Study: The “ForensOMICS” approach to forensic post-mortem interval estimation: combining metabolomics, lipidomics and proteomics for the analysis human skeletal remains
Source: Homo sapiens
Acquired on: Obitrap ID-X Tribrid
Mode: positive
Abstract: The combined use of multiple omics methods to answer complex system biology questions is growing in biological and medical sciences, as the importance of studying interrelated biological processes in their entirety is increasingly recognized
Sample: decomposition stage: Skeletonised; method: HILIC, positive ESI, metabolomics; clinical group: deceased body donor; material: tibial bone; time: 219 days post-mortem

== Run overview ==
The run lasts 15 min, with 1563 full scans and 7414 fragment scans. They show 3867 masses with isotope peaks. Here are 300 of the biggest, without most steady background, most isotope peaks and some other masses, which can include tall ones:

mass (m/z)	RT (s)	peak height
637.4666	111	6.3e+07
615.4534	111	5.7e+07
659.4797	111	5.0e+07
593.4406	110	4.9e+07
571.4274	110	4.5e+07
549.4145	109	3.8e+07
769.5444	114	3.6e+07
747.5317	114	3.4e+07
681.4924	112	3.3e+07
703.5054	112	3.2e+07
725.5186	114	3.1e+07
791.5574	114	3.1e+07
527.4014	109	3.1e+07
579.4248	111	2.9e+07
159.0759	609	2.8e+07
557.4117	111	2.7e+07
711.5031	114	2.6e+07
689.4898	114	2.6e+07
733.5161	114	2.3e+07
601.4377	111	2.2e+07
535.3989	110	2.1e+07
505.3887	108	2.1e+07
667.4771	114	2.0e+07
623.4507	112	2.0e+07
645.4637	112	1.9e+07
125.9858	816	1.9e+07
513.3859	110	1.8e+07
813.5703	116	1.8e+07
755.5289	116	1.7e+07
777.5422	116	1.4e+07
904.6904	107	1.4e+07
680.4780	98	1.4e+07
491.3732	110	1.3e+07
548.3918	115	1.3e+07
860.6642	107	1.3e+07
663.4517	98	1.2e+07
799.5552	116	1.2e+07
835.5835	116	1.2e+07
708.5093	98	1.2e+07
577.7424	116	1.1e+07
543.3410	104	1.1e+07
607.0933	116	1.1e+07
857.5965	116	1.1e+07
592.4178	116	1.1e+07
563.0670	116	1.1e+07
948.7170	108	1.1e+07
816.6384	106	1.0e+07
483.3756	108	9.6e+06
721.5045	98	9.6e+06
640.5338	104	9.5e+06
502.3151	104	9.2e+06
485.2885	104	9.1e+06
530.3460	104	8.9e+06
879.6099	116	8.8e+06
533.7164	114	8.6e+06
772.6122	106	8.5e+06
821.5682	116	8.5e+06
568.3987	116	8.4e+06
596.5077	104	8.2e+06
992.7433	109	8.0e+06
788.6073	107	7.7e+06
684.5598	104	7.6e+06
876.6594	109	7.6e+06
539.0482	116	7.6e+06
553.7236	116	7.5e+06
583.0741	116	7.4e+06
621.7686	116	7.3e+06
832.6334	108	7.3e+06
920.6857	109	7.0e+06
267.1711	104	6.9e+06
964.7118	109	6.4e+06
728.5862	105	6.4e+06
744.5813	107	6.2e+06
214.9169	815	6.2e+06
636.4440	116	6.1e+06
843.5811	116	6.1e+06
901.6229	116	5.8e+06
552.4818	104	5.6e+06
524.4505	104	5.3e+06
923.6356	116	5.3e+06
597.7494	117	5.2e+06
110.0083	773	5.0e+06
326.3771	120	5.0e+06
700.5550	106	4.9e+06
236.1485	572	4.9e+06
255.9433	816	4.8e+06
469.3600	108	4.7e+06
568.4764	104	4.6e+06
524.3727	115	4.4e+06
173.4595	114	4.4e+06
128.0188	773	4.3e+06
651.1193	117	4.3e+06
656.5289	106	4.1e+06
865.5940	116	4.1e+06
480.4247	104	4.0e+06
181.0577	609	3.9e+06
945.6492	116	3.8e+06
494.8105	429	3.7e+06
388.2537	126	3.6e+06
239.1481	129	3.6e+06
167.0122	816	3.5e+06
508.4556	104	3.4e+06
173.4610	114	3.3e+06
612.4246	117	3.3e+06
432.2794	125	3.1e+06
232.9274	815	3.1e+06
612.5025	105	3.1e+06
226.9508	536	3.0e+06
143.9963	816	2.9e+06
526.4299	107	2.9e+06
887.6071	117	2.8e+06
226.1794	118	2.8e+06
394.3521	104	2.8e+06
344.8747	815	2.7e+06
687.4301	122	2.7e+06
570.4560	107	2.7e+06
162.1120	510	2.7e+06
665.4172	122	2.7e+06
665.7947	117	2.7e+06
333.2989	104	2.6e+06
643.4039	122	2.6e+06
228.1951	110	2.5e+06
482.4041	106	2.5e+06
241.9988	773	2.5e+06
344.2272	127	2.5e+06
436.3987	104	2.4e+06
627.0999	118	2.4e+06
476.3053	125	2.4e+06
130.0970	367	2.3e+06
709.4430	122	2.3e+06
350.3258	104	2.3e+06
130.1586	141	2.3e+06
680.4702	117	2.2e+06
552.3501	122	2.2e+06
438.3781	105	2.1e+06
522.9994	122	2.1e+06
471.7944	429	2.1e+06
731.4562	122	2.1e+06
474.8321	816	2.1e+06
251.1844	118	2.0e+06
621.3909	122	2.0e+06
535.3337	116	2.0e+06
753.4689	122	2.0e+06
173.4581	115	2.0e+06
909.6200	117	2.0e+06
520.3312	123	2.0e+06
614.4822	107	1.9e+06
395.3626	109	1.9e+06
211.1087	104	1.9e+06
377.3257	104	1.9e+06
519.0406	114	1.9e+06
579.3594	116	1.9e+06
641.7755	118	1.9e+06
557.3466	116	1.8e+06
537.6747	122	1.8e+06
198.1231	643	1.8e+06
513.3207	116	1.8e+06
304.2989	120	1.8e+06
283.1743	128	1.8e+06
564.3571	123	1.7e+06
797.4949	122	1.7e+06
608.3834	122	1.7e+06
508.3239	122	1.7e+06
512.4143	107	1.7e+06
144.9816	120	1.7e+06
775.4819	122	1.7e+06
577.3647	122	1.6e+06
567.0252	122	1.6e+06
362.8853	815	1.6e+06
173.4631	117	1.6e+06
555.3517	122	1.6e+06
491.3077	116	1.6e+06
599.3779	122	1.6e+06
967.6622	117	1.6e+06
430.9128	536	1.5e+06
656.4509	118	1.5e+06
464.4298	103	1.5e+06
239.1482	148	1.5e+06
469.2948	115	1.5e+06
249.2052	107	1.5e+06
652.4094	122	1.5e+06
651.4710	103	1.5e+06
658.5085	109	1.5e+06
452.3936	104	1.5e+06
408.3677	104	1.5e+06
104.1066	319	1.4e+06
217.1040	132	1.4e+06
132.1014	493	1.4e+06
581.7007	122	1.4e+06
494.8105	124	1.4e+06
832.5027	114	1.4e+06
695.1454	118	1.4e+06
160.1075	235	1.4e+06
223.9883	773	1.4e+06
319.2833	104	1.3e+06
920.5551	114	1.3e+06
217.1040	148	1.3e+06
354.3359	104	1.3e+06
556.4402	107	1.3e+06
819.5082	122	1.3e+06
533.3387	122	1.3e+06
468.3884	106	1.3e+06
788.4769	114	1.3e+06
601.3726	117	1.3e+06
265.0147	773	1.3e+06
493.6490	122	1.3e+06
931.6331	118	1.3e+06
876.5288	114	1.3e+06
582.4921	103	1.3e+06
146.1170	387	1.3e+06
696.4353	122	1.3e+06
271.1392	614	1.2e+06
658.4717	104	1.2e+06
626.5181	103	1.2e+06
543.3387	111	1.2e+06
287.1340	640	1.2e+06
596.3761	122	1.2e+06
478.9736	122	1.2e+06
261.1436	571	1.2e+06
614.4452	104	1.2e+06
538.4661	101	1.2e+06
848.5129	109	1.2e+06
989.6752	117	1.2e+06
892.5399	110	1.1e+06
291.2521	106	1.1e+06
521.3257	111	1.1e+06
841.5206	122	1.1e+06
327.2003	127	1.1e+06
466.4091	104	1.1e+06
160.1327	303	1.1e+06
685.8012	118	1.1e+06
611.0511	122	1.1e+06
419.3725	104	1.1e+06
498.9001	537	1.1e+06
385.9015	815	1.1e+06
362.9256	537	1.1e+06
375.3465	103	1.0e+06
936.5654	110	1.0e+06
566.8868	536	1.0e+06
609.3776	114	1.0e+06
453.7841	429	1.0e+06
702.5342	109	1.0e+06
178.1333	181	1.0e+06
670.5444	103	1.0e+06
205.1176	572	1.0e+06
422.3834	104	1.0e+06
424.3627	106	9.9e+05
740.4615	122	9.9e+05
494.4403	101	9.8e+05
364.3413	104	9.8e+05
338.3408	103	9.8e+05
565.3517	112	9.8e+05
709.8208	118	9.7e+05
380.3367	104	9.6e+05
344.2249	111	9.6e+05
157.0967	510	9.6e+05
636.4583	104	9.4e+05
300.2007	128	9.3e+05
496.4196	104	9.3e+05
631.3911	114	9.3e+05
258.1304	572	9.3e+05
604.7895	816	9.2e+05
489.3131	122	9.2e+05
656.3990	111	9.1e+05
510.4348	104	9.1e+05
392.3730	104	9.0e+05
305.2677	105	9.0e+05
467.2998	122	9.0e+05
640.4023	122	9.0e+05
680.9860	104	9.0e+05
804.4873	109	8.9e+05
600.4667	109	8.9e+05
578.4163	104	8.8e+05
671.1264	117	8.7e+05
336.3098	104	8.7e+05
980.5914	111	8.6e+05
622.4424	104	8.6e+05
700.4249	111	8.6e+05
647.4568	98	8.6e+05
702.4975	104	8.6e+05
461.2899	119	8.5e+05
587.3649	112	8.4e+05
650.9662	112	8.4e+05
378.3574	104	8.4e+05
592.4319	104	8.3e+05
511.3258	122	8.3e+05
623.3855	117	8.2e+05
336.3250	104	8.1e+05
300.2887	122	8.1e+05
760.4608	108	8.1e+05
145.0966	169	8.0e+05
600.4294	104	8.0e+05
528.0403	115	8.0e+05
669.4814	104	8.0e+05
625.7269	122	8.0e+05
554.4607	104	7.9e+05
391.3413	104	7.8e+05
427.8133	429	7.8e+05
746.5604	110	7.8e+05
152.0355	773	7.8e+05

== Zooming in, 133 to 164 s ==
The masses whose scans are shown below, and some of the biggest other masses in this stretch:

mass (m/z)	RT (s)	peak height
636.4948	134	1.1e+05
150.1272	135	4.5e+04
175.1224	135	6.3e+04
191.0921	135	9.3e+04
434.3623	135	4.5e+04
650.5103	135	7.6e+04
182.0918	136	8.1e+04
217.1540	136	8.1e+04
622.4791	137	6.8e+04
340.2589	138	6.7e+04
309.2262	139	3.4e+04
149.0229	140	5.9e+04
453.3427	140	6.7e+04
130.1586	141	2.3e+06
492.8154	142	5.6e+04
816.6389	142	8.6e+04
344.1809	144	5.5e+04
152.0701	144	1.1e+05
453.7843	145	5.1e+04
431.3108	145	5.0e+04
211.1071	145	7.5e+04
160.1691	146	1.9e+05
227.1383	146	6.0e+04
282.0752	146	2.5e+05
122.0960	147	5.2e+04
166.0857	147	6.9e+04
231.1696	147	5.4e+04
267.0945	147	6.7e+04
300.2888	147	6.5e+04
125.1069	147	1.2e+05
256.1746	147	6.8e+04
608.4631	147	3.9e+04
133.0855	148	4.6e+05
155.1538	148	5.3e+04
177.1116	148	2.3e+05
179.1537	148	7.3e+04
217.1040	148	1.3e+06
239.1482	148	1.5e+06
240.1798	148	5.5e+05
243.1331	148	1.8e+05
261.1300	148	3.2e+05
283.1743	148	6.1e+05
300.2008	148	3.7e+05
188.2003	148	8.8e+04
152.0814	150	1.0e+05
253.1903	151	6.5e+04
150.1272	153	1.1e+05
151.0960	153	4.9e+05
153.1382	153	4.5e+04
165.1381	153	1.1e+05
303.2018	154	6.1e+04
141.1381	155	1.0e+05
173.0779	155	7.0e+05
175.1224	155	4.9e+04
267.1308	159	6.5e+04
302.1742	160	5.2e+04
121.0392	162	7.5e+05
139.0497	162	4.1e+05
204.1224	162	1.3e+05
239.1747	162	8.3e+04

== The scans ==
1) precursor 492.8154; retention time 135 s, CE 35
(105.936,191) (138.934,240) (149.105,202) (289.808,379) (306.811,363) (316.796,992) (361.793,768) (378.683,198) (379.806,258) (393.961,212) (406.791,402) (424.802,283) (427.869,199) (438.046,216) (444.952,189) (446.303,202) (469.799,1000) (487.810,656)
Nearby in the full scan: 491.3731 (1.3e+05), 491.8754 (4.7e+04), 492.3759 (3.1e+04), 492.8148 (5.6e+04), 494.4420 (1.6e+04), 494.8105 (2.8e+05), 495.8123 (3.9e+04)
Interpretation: Likely inorganic or metal-containing ion.

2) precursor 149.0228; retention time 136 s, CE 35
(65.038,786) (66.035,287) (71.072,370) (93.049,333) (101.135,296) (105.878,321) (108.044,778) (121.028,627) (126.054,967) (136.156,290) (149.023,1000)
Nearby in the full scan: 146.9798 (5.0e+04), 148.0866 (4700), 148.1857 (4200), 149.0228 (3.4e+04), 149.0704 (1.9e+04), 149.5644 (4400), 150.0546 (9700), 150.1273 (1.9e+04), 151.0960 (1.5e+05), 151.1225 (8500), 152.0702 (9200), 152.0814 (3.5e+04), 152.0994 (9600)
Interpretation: Composition C8H5O3+; not identified further. A better scan would help confirm this. Some main peaks are unassigned, so the spectrum may be mixed.

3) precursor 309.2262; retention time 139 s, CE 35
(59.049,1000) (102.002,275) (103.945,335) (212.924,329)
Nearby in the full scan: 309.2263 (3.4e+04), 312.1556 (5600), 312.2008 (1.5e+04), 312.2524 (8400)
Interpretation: C15H33O6+; most likely C15H32O6 as [M+H]+. No structure assigned.
Ranked candidates for C15H32O6 [M+H]+: PPG (5), CC(O)COC(C)COC(C)COC(C)COC(C)CO: 42%; other: 58%
Fragment ions: 59.049: C3H7O+

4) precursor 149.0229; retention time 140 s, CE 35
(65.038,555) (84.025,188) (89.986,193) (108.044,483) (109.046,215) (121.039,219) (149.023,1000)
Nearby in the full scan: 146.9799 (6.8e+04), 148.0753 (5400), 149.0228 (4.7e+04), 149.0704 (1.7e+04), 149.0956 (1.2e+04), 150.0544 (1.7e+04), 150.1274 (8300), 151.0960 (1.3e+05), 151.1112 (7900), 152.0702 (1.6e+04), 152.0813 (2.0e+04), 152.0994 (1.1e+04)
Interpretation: Best ion formula, uncertain: C8H5O3+.

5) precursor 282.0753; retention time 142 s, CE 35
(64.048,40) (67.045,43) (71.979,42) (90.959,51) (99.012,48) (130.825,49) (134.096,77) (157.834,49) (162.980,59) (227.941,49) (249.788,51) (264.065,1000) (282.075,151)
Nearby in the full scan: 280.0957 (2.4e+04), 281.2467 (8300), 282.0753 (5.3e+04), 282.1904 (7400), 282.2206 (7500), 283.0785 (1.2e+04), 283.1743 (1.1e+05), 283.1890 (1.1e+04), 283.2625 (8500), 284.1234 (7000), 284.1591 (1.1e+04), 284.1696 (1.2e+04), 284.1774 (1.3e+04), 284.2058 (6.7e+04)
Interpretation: Best ion formula, uncertain: C16H12NO4+.
Fragment ions: 282.075: precursor; 264.065: C16H10NO3+ loss of H2O

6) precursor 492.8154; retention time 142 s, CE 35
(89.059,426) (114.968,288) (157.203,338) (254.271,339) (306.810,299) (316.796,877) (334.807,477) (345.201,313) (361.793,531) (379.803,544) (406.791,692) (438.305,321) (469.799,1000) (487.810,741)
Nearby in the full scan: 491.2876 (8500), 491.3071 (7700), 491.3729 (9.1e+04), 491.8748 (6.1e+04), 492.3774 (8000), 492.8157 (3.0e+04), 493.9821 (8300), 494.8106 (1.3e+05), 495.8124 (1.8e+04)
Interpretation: Likely inorganic or metal-containing ion.

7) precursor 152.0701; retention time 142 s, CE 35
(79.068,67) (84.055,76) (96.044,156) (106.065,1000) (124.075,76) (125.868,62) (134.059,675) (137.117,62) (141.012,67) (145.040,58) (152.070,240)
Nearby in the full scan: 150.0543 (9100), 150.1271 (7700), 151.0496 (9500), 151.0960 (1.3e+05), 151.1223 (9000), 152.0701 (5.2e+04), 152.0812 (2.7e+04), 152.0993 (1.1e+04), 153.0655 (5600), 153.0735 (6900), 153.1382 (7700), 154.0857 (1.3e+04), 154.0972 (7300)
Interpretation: C8H10NO2+; most likely C8H9NO2 as [M+H]+. No structure assigned.
Fragment ions: 152.070: precursor; 134.059: C8H8NO+ loss of H2O; 124.075: C7H10NO+ loss of CO; 106.065: C7H8N+ loss of CH2O2; 96.044: C5H6NO+ loss of C3H4O

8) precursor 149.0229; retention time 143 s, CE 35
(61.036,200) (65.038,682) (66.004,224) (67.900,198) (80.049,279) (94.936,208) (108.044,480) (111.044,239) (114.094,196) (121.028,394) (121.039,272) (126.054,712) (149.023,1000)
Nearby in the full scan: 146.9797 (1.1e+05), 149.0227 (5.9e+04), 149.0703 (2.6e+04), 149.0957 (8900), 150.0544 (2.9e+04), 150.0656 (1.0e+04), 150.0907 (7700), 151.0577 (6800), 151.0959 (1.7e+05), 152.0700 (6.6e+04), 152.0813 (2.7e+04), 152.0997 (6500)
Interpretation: Composition C8H5O3+; not identified further. A better scan would help confirm this. Some main peaks are unassigned, so the spectrum may be mixed.

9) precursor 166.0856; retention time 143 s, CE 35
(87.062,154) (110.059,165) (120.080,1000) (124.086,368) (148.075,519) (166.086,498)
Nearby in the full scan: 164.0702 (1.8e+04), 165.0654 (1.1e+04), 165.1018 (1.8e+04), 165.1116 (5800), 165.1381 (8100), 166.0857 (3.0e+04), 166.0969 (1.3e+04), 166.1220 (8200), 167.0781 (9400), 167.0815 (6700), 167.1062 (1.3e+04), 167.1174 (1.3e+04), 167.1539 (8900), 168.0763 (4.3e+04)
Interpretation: C9H12NO2+; most likely C9H11NO2 as [M+H]+. No structure assigned.
Ranked candidates for C9H11NO2 [M+H]+: Atrolactamide, CC(O)(C(N)=O)c1ccccc1: 37%; other: 63%
Fragment ions: 166.086: precursor; 148.075: C9H10NO+ loss of H2O; 120.080: C8H10N+ loss of CH2O2; 110.059: C6H8NO+ loss of C3H4O

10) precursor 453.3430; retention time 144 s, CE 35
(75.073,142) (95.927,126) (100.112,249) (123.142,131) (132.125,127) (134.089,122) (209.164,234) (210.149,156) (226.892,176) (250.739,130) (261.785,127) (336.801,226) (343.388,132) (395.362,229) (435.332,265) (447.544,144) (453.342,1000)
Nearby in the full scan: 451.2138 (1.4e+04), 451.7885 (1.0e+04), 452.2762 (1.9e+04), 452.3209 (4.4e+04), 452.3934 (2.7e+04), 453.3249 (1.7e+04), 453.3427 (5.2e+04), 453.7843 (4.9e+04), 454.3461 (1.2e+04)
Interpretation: Best ion formula, uncertain: C24H45N4O4+. A better scan would help confirm this. The spectrum may be mixed.

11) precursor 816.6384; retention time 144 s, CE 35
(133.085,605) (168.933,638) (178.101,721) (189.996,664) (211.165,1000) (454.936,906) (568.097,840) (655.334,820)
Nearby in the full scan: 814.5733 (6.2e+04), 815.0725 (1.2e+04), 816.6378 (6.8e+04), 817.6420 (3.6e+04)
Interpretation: Best ion formula, uncertain: C42H90NO13+. A better scan would help confirm this. Some main peaks are unassigned, so the spectrum may be mixed.

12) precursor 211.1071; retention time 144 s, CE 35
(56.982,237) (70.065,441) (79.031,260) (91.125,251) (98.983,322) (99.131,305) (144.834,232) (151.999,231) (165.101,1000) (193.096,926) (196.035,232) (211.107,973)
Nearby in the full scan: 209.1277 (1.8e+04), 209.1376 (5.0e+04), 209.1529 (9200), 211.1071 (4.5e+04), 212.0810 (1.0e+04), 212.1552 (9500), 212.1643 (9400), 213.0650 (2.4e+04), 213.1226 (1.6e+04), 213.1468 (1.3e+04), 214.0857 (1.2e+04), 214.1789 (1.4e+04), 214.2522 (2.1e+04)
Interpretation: Composition C10H15N2O3+; not identified further.
Ranked candidates for C10H14N2O3 [M+H]+: Cyclic-Pro-hyp, O=C1C2CC(O)CN2C(=O)C2CCCN12: 12%; Pelopurin A, O=C1C2CCCN2C(=O)C2(O)CCCN12: 11%; CCC(C(=O)O)c1cnc(C)c(OC)n1 (in silico): 5%; other: 72%
Fragment ions: 211.107: precursor; 193.096: C10H13N2O2+ loss of H2O; 165.101: C9H13N2O+ loss of CH2O2; 70.065: C4H8N+ loss of C6H7NO3

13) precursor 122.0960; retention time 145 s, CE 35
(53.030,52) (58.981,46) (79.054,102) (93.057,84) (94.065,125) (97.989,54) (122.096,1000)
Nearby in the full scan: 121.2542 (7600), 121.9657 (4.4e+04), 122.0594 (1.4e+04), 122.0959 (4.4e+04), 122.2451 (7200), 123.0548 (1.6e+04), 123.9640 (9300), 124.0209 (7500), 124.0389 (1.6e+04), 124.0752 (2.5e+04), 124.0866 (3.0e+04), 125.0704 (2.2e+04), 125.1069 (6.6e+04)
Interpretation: C8H12N+; most likely C8H11N as [M+H]+. No structure assigned.
Ranked candidates for C8H11N [M+H]+: N-ethylaniline, CCNc1ccccc1: 43%; 2-Ethylaniline, CCc1ccccc1N: 7%; 5-Ethyl-2-methylpyridine, CCc1ccc(C)nc1: 3%; other: 47%
Fragment ions: 122.096: precursor; 94.065: C6H8N+ loss of C2H4; 93.057: C6H7N+•; 79.054: C6H7+ loss of C2H5N

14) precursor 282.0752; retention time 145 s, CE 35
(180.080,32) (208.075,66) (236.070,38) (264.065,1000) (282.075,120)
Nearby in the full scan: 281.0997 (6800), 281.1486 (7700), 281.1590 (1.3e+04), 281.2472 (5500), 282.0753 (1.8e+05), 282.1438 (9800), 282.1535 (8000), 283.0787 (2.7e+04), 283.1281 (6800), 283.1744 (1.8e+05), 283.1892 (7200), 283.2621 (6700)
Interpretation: C16H12NO4+; most likely C16H11NO4 as [M+H]+. No structure assigned.
Fragment ions: 282.075: precursor; 264.065: C16H10NO3+ loss of H2O; 208.075: C14H10NO+ loss of C2H2O3

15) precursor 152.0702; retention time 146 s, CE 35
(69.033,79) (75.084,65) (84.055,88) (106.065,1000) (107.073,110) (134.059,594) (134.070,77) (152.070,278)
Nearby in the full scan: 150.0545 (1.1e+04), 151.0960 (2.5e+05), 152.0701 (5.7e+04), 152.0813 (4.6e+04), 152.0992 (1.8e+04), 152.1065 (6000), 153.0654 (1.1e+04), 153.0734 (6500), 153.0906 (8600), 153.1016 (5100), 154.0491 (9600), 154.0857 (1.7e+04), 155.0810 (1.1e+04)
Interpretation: C8H10NO2+; most likely C8H9NO2 as [M+H]+. No structure assigned. Likely class: Pyridines and derivatives.
Ranked candidates for C8H9NO2 [M+H]+: 2,6-dimethylpyridine-3-carboxylic acid, Cc1ccc(C(=O)O)c(C)n1: 33%; other: 67%
Fragment ions: 152.070: precursor; 134.059: C8H8NO+ loss of H2O; 107.073: C7H9N+•; 106.065: C7H8N+ loss of CH2O2; 69.033: C4H5O+ loss of C4H5NO

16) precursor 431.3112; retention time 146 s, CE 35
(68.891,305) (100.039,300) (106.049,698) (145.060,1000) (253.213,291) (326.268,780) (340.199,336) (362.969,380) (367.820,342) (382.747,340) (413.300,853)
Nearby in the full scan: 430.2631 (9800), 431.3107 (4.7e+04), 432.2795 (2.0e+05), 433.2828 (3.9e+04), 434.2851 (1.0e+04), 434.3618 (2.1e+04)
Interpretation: Best ion formula, uncertain: C25H44NaO4+. Another ion of the same compound would help confirm this. Some main peaks are unassigned, so the spectrum may be mixed.

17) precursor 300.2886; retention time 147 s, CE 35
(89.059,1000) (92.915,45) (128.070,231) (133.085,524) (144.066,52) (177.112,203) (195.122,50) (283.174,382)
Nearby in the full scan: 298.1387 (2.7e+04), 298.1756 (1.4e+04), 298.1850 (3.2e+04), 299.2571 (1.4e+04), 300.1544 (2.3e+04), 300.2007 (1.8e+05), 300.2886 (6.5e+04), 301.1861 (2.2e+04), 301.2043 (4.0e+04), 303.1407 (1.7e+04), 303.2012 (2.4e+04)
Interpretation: Composition C18H38NO2+; not identified further. The spectrum may be mixed.

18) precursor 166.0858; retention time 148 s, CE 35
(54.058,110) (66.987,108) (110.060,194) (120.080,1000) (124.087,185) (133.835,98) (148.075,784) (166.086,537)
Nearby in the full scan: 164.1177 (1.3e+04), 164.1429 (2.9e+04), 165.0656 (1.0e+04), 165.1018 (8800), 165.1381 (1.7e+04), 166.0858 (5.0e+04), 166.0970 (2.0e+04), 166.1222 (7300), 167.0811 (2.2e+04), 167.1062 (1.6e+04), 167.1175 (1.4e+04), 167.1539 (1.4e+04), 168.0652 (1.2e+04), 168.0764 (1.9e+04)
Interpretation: C9H12NO2+; most likely C9H11NO2 as [M+H]+. No structure assigned.
Ranked candidates for C9H11NO2 [M+H]+: Atrolactamide, CC(O)(C(N)=O)c1ccccc1: 14%; other: 86%
Fragment ions: 166.086: precursor; 148.075: C9H10NO+ loss of H2O; 120.080: C8H10N+ loss of CH2O2; 110.060: C6H8NO+ loss of C3H4O

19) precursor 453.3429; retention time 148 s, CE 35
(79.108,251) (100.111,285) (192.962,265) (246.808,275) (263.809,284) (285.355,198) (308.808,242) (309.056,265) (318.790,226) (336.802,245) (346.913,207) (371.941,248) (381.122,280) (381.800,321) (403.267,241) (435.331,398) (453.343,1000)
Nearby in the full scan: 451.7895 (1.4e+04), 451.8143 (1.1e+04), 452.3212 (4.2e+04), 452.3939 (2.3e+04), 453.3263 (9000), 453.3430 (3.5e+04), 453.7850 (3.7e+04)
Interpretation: Best ion formula, uncertain: C24H45N4O4+. A better scan would help confirm this. Some main peaks are unassigned, so the spectrum may be mixed. The spectrum may be mixed.

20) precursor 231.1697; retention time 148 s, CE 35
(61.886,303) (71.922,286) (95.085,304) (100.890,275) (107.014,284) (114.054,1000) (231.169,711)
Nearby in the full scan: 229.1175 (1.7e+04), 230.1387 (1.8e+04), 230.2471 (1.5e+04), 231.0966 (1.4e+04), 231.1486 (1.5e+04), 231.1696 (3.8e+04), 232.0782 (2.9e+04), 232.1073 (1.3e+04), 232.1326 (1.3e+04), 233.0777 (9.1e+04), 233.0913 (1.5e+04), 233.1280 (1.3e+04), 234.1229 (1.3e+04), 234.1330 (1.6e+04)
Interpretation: Best ion formula, uncertain: C11H23N2O3+. A better scan would help confirm this.
Fragment ions: 231.169: precursor; 114.054: C5H8NO2+ loss of C6H15NO; 95.085: C7H11+ loss of C4H12N2O3

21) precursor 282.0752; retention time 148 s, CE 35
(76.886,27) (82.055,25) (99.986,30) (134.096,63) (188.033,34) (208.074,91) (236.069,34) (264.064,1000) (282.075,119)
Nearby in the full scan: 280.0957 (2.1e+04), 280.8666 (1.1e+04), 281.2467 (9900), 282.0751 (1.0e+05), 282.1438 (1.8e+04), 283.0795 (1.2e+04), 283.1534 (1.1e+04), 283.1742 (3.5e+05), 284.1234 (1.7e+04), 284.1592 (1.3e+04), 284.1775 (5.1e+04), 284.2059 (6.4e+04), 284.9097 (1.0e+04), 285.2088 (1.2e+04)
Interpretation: C16H12NO4+; most likely C16H11NO4 as [M+H]+. No structure assigned.
Fragment ions: 282.075: precursor; 264.064: C16H10NO3+ loss of H2O; 208.074: C14H10NO+ loss of C2H2O3

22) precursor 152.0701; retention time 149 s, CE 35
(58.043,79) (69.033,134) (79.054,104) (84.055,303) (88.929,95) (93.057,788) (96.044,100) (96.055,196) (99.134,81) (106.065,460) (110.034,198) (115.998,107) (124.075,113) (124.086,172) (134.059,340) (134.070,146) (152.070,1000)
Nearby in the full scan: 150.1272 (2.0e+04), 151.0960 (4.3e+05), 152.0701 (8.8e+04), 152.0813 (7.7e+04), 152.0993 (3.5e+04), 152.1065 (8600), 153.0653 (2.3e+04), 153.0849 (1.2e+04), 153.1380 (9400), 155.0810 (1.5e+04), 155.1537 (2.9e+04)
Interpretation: C8H10NO2+; most likely C8H9NO2 as [M+H]+. No structure assigned.
Ranked candidates for C8H9NO2 [M+H]+: 3-(3-pyridinyl)propanoic acid, O=C(O)CCc1cccnc1: 21%; other: 79%
Fragment ions: 152.070: precursor; 134.059: C8H8NO+ loss of H2O; 124.075: C7H10NO+ loss of CO; 106.065: C7H8N+ loss of CH2O2; 96.044: C5H6NO+ loss of C3H4O; 93.057: C6H7N+•; 79.054: C6H7+ loss of C2H3NO2; 69.033: C4H5O+ loss of C4H5NO

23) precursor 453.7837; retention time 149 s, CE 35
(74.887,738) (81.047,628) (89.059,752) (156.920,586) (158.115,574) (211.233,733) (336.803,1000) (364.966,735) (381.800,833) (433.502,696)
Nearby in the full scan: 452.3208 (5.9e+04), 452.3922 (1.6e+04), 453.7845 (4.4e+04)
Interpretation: Likely inorganic or metal-containing ion.

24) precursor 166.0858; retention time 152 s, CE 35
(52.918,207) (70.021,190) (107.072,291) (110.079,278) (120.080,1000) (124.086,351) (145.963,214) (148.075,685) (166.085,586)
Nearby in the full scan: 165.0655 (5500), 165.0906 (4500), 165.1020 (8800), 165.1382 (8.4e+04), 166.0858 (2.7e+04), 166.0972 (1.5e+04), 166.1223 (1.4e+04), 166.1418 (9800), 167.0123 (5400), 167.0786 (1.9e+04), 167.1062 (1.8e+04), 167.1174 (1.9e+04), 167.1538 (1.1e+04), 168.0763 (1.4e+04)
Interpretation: C9H12NO2+; most likely C9H11NO2 as [M+H]+. No structure assigned.
Ranked candidates for C9H11NO2 [M+H]+: Atrolactamide, CC(O)(C(N)=O)c1ccccc1: 11%; other: 89%
Fragment ions: 166.085: precursor; 148.075: C9H10NO+ loss of H2O; 120.080: C8H10N+ loss of CH2O2; 107.072: C7H9N+•

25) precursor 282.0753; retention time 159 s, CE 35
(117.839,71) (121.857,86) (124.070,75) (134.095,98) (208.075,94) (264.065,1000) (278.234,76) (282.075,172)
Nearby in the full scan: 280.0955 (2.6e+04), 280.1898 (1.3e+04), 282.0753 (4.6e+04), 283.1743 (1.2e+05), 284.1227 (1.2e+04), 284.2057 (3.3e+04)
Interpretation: C16H12NO4+; most likely C16H11NO4 as [M+H]+. No structure assigned.
Fragment ions: 282.075: precursor; 264.065: C16H10NO3+ loss of H2O; 208.075: C14H10NO+ loss of C2H2O3

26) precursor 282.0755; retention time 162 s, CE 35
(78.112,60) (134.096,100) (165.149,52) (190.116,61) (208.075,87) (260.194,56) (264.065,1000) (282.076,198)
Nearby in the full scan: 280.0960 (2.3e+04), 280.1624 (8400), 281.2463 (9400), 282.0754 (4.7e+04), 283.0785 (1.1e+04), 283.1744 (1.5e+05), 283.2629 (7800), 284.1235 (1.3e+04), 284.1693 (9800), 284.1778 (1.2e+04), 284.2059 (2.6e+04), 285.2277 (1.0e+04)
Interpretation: C16H12NO4+; most likely C16H11NO4 as [M+H]+. No structure assigned.
Fragment ions: 282.076: precursor; 264.065: C16H10NO3+ loss of H2O; 208.075: C14H10NO+ loss of C2H2O3

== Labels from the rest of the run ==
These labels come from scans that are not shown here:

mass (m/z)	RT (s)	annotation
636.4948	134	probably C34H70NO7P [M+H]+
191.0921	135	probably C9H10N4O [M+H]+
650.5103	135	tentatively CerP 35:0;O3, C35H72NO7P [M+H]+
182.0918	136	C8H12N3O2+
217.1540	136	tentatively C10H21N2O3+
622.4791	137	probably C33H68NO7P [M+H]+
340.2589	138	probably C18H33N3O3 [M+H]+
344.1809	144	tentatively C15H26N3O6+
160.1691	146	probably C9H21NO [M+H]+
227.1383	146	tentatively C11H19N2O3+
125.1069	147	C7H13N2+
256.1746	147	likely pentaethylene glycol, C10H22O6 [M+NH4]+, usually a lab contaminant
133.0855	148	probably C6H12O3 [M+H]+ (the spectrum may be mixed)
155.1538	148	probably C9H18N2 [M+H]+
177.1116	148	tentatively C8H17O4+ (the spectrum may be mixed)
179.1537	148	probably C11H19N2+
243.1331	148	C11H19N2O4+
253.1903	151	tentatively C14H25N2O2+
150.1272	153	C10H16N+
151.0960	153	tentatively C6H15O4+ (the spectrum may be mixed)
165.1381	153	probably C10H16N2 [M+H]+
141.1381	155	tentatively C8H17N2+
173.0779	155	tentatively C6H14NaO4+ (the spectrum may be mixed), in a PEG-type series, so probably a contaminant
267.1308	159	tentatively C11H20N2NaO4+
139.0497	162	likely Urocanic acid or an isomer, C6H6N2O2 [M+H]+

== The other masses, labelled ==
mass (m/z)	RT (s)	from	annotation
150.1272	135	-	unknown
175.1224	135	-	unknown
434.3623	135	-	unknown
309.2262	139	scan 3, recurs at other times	probably C15H32O6 [M+H]+ (perhaps background, or a peak's tail)
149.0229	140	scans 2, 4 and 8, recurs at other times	probably C8H5O3+ (the spectrum may be mixed) (perhaps background, or a peak's tail)
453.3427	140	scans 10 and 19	tentatively C24H45N4O4+ (the spectrum may be mixed)
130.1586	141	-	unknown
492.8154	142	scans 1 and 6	probably an inorganic or metal-containing ion
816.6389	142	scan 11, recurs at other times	tentatively C42H90NO13+ (the spectrum may be mixed) (perhaps background, or a peak's tail)
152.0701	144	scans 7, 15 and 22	probably C8H9NO2 [M+H]+
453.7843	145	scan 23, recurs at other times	probably an inorganic or metal-containing ion (perhaps background, or a peak's tail)
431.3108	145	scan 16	tentatively C25H44NaO4+ (the spectrum may be mixed)
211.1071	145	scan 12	C10H15N2O3+
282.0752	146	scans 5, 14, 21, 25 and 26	probably C16H11NO4 [M+H]+
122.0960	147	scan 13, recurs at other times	probably C8H11N [M+H]+ (perhaps background, or a peak's tail)
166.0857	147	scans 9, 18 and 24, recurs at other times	probably C9H11NO2 [M+H]+ (perhaps background, or a peak's tail)
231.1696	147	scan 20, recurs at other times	tentatively C11H23N2O3+ (perhaps background, or a peak's tail)
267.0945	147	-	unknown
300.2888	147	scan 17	probably C18H38NO2+ (the spectrum may be mixed)
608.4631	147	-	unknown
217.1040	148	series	probably a PEG-type polymer or detergent, one of a series with steps of C2H4O
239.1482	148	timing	probably [M+H]+ of the molecule that gives 256.1746 (likely pentaethylene glycol), usually a lab contaminant
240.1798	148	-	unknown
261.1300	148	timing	probably [M+Na]+ of the molecule that gives 256.1746 (likely pentaethylene glycol), usually a lab contaminant
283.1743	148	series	probably a PEG-type polymer or detergent, one of a series with steps of C2H4O
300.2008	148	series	probably a PEG-type polymer or detergent, one of a series with steps of C2H4O
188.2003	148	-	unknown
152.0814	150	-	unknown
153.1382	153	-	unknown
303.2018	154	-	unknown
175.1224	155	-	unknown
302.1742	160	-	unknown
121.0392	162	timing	probably [M+H-H2O]+ of the molecule that gives 139.0497 (likely Urocanic acid or an isomer)
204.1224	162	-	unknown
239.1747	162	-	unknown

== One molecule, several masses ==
- At 147 s, 3 masses probably come from one molecule, likely pentaethylene glycol (C10H22O6), usually a lab contaminant: 256.1746 [M+NH4]+, 239.1482 [M+H]+ and 261.1300 [M+Na]+.
- At 162 s, 2 masses probably come from one molecule, likely Urocanic acid or an isomer (C6H6N2O2): 139.0497 [M+H]+ and 121.0392 [M+H-H2O]+.